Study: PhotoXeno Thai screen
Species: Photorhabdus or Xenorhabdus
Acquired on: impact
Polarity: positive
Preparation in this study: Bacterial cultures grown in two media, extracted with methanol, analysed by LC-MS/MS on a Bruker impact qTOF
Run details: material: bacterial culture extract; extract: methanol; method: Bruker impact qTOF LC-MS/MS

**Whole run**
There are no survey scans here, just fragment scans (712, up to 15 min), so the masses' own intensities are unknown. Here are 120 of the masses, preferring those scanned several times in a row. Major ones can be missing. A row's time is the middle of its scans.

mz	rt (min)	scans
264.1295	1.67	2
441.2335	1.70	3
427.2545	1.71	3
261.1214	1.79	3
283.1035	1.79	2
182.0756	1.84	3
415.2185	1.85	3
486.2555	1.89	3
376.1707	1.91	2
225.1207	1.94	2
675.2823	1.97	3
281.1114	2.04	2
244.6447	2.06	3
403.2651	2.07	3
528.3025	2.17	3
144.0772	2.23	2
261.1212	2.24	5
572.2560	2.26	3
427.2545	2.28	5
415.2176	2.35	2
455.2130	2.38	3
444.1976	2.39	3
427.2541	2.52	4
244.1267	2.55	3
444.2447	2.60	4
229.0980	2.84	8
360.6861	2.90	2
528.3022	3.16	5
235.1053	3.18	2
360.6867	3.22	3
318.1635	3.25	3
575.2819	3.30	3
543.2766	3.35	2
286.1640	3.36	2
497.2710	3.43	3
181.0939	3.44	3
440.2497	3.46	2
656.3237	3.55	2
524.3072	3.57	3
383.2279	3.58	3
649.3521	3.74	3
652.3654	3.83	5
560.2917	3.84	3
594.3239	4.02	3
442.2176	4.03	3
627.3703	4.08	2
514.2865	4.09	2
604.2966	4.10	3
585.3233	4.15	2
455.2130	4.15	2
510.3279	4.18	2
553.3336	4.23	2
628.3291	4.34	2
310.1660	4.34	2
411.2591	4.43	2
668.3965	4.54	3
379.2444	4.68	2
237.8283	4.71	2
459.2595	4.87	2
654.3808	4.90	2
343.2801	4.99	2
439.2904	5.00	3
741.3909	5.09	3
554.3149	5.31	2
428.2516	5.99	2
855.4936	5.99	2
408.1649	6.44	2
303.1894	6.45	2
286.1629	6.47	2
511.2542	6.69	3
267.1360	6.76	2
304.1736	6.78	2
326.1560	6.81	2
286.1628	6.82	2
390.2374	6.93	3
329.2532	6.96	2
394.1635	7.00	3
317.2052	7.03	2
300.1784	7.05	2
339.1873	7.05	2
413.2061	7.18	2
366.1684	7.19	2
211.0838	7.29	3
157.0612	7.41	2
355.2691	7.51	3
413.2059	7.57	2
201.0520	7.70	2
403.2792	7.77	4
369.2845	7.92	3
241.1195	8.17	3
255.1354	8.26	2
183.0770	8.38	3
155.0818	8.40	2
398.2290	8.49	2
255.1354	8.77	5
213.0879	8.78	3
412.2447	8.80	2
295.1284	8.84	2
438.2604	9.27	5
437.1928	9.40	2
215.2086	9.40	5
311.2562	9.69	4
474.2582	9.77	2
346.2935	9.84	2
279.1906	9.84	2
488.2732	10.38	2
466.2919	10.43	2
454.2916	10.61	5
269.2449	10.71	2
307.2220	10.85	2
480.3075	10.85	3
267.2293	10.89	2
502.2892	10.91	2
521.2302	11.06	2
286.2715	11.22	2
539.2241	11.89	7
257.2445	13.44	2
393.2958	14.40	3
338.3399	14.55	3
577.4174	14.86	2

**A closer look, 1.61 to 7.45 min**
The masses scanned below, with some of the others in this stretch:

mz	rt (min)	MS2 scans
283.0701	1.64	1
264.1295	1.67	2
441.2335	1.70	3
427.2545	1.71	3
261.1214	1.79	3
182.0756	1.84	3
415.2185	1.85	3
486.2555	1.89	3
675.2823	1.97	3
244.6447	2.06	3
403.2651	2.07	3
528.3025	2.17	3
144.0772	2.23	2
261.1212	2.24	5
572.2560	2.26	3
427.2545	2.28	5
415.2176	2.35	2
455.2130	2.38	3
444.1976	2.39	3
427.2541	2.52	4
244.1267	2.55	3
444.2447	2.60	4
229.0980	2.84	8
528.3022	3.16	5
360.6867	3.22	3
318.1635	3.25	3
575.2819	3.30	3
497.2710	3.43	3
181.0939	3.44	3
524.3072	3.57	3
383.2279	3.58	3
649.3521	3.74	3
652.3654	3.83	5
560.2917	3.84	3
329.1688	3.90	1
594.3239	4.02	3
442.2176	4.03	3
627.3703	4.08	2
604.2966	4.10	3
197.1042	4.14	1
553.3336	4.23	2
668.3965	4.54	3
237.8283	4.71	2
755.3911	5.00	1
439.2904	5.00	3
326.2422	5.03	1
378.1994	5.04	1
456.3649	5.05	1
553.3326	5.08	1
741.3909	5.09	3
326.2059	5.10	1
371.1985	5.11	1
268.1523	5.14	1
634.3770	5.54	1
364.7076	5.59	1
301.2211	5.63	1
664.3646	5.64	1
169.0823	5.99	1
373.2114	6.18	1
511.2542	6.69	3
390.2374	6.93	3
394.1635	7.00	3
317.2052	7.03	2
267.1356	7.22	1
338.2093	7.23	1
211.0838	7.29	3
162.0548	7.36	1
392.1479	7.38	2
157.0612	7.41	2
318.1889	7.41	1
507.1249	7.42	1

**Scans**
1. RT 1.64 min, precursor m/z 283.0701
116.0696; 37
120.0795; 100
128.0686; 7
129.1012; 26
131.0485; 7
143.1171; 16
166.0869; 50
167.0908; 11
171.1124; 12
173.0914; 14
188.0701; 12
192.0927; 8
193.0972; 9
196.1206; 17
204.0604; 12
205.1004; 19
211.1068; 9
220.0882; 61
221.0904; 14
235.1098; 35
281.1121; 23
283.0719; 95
Fragments with one fitting formula: 116.0696 C5H10NO2+.

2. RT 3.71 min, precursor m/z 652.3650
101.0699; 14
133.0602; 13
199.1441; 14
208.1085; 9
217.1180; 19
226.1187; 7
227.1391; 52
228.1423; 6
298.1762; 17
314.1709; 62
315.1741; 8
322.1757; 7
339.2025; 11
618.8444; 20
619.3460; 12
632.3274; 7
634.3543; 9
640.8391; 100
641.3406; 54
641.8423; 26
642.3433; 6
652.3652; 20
Tentative composition C30H50N7O9+.

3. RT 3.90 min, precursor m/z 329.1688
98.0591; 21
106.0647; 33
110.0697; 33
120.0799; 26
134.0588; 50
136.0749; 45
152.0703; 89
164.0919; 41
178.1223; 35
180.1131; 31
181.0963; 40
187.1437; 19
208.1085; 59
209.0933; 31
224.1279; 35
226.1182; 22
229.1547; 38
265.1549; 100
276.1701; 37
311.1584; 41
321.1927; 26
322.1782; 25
Mass differences fit H2O to 311.1584, CH2O2 + H2O to 265.1549. Tentative formulas, best first: C15H25N2O6+, score 0.56. Top candidate: [M+H]+ of C15H24N2O6. If C15H25N2O6+: peaks explained: 311.1584 C15H23N2O5+, 265.1549 C14H21N2O3+, 229.1547 C11H21N2O3+, 224.1279 C12H18NO3+, 209.0933 C10H13N2O3+, 187.1437 C9H19N2O2+, 181.0963 C9H13N2O2+, 178.1223 C11H16NO+, 164.0919 C6H14NO4+, 152.0703 C8H10NO2+, 136.0749 C8H10NO+, 134.0588 C8H8NO+, 106.0647 C7H8N+, 98.0591 C5H8NO+.

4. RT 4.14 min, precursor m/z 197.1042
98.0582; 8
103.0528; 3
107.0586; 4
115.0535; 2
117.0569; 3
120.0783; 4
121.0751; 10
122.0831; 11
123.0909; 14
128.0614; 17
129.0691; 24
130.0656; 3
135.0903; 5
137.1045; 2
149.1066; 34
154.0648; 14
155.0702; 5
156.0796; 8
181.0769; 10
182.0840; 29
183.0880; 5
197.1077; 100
Likely formula C13H12N2 ([M+H]+, ion C13H13N2+). Estimated probability 0.80.
Peak assignments: 103.0528 C8H7+ loss of C5H6N2; 107.0586 C6H7N2+ loss of C7H6; 115.0535 C9H7+ loss of C4H6N2; 121.0751 C7H9N2+ loss of C6H4; 129.0691 C10H9+ loss of C3H4N2; 154.0648 C11H8N+ loss of C2H5N; 156.0796 C11H10N+ loss of C2H3N; 181.0769 C12H9N2+ loss of CH4; 197.1077 C13H13N2+ precursor

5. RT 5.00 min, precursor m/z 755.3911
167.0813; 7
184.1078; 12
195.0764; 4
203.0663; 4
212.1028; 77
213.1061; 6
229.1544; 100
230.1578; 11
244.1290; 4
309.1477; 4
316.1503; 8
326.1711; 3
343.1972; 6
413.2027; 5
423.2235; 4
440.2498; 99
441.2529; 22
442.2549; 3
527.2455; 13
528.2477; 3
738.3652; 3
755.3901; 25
Likely formula C33H54N8O12 ([M+H]+, ion C33H55N8O12+). Estimated probability 0.86.
Peak assignments: 167.0813 C8H11N2O2+; 184.1078 C8H14N3O2+; 195.0764 C9H11N2O3+; 212.1028 C9H14N3O3+; 229.1544 C11H21N2O3+; 755.3901 C33H55N8O12+ precursor

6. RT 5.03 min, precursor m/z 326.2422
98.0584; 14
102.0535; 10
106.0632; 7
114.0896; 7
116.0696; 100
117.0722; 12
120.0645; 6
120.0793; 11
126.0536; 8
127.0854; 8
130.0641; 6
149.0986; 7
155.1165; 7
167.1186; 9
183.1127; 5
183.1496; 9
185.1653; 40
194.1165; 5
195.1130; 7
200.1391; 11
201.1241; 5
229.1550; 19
Fragments with one fitting formula: 167.1186 C9H15N2O+, 120.0645 C4H10NO3+, 116.0696 C5H10NO2+, 102.0535 C4H8NO2+. Tentative formulas, best first: C17H32N3O3+, score 0.31.

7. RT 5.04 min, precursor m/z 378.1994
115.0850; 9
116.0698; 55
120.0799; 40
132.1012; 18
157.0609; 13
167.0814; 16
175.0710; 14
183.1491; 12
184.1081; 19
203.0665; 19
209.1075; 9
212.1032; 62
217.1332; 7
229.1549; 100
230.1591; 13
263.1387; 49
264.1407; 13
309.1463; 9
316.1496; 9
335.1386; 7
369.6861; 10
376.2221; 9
Tentative composition C19H28N3O5+. This scan alone may not settle the call. Estimated probability 0.80.
Peak assignments: 115.0850 C5H11N2O+; 116.0698 C5H10NO2+; 132.1012 C6H14NO2+; 157.0609 C6H9N2O3+; 167.0814 C8H11N2O2+; 175.0710 C6H11N2O4+; 183.1491 C10H19N2O+; 184.1081 C8H14N3O2+; 203.0665 C7H11N2O5+; 217.1332 C13H17N2O+; 263.1387 C14H19N2O3+; 316.1496 C18H22NO4+ loss of CH6N2O

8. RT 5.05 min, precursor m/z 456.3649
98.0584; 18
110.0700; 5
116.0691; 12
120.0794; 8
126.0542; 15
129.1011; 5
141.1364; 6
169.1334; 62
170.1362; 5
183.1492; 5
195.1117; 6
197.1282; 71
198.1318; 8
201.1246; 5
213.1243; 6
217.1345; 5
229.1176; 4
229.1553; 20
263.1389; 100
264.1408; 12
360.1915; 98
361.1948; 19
Fragments with one fitting formula: 141.1364 C8H17N2+, 116.0691 C5H10NO2+.

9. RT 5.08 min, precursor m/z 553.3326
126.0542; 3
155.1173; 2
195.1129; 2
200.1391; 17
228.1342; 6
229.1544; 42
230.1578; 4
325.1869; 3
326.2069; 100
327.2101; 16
Tentatively CCC(C)C(NC(=O)C(N)CC(N)=O)C(=O)N1CCCC1C(=O)N1CCCC1C(=O)NC(CC(C)C)C(=O)O or a related isomer (C26H44N6O7, [M+H]+). Estimated probability 0.52. Likely class: Polypeptides. This scan alone may not settle the call.
Peak assignments: 200.1391 C9H18N3O2+; 228.1342 C10H18N3O3+; 229.1544 C11H21N2O3+

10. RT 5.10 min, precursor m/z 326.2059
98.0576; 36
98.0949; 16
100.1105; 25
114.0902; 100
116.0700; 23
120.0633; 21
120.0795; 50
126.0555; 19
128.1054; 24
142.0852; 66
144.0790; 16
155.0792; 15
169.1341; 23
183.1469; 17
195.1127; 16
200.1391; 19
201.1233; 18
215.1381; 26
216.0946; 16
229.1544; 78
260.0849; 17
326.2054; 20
Likely formula C16H27N3O4 ([M+H]+, ion C16H28N3O4+). This scan alone may not settle the call. Estimated probability 0.71.
Peak assignments: 98.0576 C5H8NO+; 98.0949 C6H12N+; 100.1105 C6H14N+; 114.0902 C6H12NO+; 116.0700 C5H10NO2+; 120.0633 C4H10NO3+; 126.0555 C6H8NO2+; 128.1054 C7H14NO+; 142.0852 C7H12NO2+; 144.0790 C10H10N+; 155.0792 C7H11N2O2+; 169.1341 C9H17N2O+; 183.1469 C10H19N2O+; 195.1127 C10H15N2O2+; 200.1391 C9H18N3O2+; 201.1233 C9H17N2O3+; 215.1381 C10H19N2O3+; 216.0946 C8H14N3O4+; 229.1544 C11H21N2O3+ loss of C5H7NO; 326.2054 C16H28N3O4+ precursor

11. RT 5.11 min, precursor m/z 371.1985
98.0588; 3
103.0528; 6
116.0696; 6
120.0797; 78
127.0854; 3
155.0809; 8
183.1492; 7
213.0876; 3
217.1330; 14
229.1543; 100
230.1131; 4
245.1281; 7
Fragments with one fitting formula: 116.0696 C5H10NO2+. Tentative formulas, best first: C18H31N2O4S+, score 0.14.

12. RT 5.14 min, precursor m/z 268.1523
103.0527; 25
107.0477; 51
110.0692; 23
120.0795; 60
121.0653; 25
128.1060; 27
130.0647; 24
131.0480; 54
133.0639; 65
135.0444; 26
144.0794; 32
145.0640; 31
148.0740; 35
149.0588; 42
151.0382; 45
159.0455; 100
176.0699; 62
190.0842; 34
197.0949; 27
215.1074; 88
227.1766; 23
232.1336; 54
Likely formula C14H21NO4 ([M+H]+, ion C14H22NO4+). Estimated probability 0.95.
Peak assignments: 103.0527 C8H7+; 107.0477 C7H7O+; 121.0653 C8H9O+; 128.1060 C7H14NO+; 130.0647 C9H8N+; 131.0480 C9H7O+; 133.0639 C9H9O+; 135.0444 C8H7O2+; 144.0794 C10H10N+; 145.0640 C10H9O+; 148.0740 C9H10NO+; 149.0588 C9H9O2+; 151.0382 C8H7O3+; 190.0842 C11H12NO2+; 197.0949 C14H13O+; 215.1074 C14H15O2+ loss of 2 H2O + NH3; 232.1336 C14H18NO2+ loss of 2 H2O

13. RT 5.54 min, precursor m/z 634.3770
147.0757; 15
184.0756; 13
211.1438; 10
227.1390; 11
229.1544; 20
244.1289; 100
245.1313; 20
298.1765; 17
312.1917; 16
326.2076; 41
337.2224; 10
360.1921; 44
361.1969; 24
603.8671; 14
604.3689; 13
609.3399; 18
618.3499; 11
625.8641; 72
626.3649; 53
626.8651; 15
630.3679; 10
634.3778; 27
Mass differences fit CH2O to 604.3689.

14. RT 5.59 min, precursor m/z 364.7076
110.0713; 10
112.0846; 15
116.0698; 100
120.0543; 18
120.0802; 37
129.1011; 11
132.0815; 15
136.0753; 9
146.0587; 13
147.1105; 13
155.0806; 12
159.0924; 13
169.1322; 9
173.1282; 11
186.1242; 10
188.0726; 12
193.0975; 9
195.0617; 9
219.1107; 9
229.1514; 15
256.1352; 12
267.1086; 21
Fragments with one fitting formula: 147.1105 C6H15N2O2+, 116.0698 C5H10NO2+.

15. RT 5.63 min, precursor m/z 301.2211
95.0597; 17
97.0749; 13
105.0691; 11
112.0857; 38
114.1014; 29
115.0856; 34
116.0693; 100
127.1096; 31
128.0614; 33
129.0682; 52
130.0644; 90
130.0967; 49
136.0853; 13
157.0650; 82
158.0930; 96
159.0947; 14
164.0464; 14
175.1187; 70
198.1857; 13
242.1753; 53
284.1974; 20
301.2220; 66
Likely formula C14H28N4O3 ([M+H]+, ion C14H29N4O3+). Estimated probability 0.73.
Peak assignments: 95.0597 C5H7N2+; 97.0749 C5H9N2+; 105.0691 C8H9+; 112.0857 C5H10N3+; 114.1014 C5H12N3+; 115.0856 C5H11N2O+; 116.0693 C5H10NO2+; 129.0682 C10H9+; 130.0644 C9H8N+; 130.0967 C5H12N3O+; 136.0853 C7H10N3+; 157.0650 C11H9O+; 175.1187 C6H15N4O2+; 198.1857 C12H24NO+; 242.1753 C13H24NO3+ loss of CH5N3; 284.1974 C14H26N3O3+ loss of NH3; 301.2220 C14H29N4O3+ precursor

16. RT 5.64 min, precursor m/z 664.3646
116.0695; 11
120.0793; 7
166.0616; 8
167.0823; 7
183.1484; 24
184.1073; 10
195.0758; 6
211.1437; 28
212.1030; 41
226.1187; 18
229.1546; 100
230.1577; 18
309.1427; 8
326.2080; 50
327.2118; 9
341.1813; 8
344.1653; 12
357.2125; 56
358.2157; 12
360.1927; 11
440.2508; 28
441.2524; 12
Fragments with one fitting formula: 116.0695 C5H10NO2+.

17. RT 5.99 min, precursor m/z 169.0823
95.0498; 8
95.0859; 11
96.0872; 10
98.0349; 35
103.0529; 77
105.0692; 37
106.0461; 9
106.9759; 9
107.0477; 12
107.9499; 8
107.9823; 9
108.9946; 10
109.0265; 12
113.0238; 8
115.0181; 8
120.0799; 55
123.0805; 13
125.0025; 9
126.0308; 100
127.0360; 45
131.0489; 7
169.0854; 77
No annotation.

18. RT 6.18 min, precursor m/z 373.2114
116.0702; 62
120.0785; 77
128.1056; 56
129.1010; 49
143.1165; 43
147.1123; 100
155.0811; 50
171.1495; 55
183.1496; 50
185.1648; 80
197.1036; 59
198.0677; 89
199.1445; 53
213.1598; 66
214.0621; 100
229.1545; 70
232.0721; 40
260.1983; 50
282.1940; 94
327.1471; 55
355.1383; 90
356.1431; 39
Fragments with one fitting formula: 116.0702 C5H10NO2+. Tentative formulas, best first: C21H29N2O4+, score 0.09.

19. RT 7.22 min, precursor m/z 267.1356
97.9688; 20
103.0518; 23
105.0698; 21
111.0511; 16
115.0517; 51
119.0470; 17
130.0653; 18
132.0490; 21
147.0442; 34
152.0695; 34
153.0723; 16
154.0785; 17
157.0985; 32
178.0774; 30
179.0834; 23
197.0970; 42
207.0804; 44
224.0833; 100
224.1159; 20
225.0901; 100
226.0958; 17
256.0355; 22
Tentative composition C18H19O2+. Estimated probability 0.61.
Peak assignments: 103.0518 C8H7+; 105.0698 C8H9+; 115.0517 C9H7+; 119.0470 C8H7O+; 147.0442 C9H7O2+; 157.0985 C12H13+; 179.0834 C14H11+ loss of C4H8O2; 197.0970 C14H13O+ loss of C4H6O; 207.0804 C15H11O+ loss of C3H8O; 225.0901 C15H13O2+ loss of C3H6

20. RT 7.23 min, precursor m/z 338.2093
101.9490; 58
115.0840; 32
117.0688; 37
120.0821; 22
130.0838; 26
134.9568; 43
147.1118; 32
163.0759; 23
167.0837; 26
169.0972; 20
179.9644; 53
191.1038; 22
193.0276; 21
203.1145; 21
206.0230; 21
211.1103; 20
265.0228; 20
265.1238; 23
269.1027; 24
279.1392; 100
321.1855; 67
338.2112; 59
Tentative composition C22H28NO2+. Much of the strong signal is not assigned to this ion.

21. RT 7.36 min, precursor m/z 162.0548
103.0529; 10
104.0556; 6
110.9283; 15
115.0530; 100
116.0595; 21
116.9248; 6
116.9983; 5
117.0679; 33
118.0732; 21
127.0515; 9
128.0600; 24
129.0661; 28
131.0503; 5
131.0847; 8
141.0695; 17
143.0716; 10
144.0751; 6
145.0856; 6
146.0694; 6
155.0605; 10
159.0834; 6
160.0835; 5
Tentative composition C9H8NO2+. This scan alone may not settle the call. Much of the strong signal is not assigned to this ion.

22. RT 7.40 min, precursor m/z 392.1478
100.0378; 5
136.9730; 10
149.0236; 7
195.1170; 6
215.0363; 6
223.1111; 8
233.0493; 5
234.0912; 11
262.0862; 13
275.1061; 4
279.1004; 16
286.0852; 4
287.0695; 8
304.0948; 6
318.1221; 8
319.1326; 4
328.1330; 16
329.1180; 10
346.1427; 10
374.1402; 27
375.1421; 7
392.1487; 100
Tentative composition C23H22NO5+. Estimated probability 0.58.
Peak assignments: 100.0378 C4H6NO2+; 149.0236 C8H5O3+; 195.1170 C15H15+; 223.1111 C16H15O+; 234.0912 C16H12NO+; 262.0862 C17H12NO2+; 275.1061 C19H15O2+; 279.1004 C18H15O3+; 286.0852 C19H12NO2+; 287.0695 C19H11O3+; 304.0948 C19H14NO3+ loss of C4H8O2; 319.1326 C21H19O3+ loss of C2H3NO2; 328.1330 C22H18NO2+ loss of CH2O2 + H2O; 329.1180 C22H17O3+ loss of CH5NO2; 346.1427 C22H20NO3+ loss of CH2O2; 374.1402 C23H20NO4+ loss of H2O; 392.1487 C23H22NO5+ precursor

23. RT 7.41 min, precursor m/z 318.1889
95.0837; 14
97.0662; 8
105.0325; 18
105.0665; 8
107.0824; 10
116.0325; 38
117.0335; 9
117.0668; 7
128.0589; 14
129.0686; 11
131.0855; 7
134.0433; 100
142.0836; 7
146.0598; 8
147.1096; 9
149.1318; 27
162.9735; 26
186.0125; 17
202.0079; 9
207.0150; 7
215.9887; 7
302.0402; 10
Likely formula C15H27NO6 ([M+H]+, ion C15H28NO6+). Estimated probability 0.79.
Peak assignments: 95.0837 C7H11+; 105.0325 C7H5O+; 116.0325 C4H6NO3+; 129.0686 C10H9+; 131.0855 C10H11+; 134.0433 C4H8NO4+; 142.0836 C7H12NO2+; 146.0598 C9H8NO+; 149.1318 C11H17+

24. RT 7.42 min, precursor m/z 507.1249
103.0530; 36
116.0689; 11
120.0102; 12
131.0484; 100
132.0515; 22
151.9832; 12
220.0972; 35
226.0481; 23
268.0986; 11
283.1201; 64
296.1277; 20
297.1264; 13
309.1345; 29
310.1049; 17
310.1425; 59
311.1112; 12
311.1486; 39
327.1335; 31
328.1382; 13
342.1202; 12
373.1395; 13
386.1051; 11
Likely metal adduct ion. Estimated probability 0.56.

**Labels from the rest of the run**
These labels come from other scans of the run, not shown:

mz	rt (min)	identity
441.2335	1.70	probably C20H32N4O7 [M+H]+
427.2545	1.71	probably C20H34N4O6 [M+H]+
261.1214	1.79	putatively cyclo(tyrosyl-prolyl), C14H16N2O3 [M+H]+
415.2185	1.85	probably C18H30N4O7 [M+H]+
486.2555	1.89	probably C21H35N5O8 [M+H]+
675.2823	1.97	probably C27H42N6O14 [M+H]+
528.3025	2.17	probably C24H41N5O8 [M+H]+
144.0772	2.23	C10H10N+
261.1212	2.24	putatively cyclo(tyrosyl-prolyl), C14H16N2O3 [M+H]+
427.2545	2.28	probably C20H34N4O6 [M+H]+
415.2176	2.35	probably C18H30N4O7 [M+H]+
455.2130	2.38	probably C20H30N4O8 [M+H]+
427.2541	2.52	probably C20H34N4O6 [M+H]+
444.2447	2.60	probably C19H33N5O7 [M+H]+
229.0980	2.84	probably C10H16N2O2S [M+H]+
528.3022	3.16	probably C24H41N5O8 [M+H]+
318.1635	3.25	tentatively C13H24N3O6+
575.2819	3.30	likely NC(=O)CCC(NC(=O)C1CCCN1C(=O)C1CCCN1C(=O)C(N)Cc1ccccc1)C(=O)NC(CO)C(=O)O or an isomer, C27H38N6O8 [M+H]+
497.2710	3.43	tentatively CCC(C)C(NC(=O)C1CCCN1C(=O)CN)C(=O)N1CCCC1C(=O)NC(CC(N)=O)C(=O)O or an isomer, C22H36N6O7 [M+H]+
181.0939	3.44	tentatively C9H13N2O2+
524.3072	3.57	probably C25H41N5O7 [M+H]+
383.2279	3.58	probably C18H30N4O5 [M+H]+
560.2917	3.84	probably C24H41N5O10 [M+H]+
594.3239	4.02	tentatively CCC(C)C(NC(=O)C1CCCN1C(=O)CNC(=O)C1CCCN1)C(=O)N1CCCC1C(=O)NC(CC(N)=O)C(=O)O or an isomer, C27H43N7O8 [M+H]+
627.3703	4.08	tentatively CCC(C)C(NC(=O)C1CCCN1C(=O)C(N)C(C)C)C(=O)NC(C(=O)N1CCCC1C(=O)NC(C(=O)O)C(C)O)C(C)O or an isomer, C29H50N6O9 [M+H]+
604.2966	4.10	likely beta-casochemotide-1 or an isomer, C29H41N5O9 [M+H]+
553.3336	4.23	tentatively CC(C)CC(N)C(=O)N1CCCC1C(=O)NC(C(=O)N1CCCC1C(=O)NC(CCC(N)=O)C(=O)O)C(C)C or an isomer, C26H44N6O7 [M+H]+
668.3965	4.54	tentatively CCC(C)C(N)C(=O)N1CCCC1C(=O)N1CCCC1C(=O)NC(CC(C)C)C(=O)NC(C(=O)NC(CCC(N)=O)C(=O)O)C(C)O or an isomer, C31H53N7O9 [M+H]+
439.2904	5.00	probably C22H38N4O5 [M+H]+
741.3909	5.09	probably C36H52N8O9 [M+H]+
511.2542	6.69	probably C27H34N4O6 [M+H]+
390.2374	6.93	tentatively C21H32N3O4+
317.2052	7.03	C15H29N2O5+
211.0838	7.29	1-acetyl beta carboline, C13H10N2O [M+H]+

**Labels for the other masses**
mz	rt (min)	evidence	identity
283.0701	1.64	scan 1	unknown
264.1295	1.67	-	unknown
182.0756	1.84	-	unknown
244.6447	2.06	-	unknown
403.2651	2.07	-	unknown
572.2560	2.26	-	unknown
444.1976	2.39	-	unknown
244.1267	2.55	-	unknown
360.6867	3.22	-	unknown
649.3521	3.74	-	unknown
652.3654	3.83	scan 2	tentatively C30H50N7O9+
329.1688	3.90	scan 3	unknown
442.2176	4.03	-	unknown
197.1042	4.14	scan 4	probably C13H12N2 [M+H]+
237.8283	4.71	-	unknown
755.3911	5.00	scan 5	probably C33H54N8O12 [M+H]+
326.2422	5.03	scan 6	unknown
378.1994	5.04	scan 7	tentatively C19H28N3O5+
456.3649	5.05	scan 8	unknown
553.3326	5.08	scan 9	tentatively CCC(C)C(NC(=O)C(N)CC(N)=O)C(=O)N1CCCC1C(=O)N1CCCC1C(=O)NC(CC(C)C)C(=O)O or an isomer, C26H44N6O7 [M+H]+
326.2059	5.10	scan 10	probably C16H27N3O4 [M+H]+
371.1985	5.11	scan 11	unknown
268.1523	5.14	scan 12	probably C14H21NO4 [M+H]+
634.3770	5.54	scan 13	unknown
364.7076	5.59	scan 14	unknown
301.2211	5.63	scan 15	probably C14H28N4O3 [M+H]+
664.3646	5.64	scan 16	unknown
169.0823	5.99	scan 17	unknown
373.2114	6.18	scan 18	unknown
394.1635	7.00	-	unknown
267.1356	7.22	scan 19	tentatively C18H19O2+
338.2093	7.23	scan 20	tentatively C22H28NO2+ (the spectrum may be mixed)
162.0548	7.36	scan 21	tentatively C9H8NO2+ (the spectrum may be mixed)
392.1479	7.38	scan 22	tentatively C23H22NO5+
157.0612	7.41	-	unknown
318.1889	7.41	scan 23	probably C15H27NO6 [M+H]+
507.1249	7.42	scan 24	probably a metal adduct ion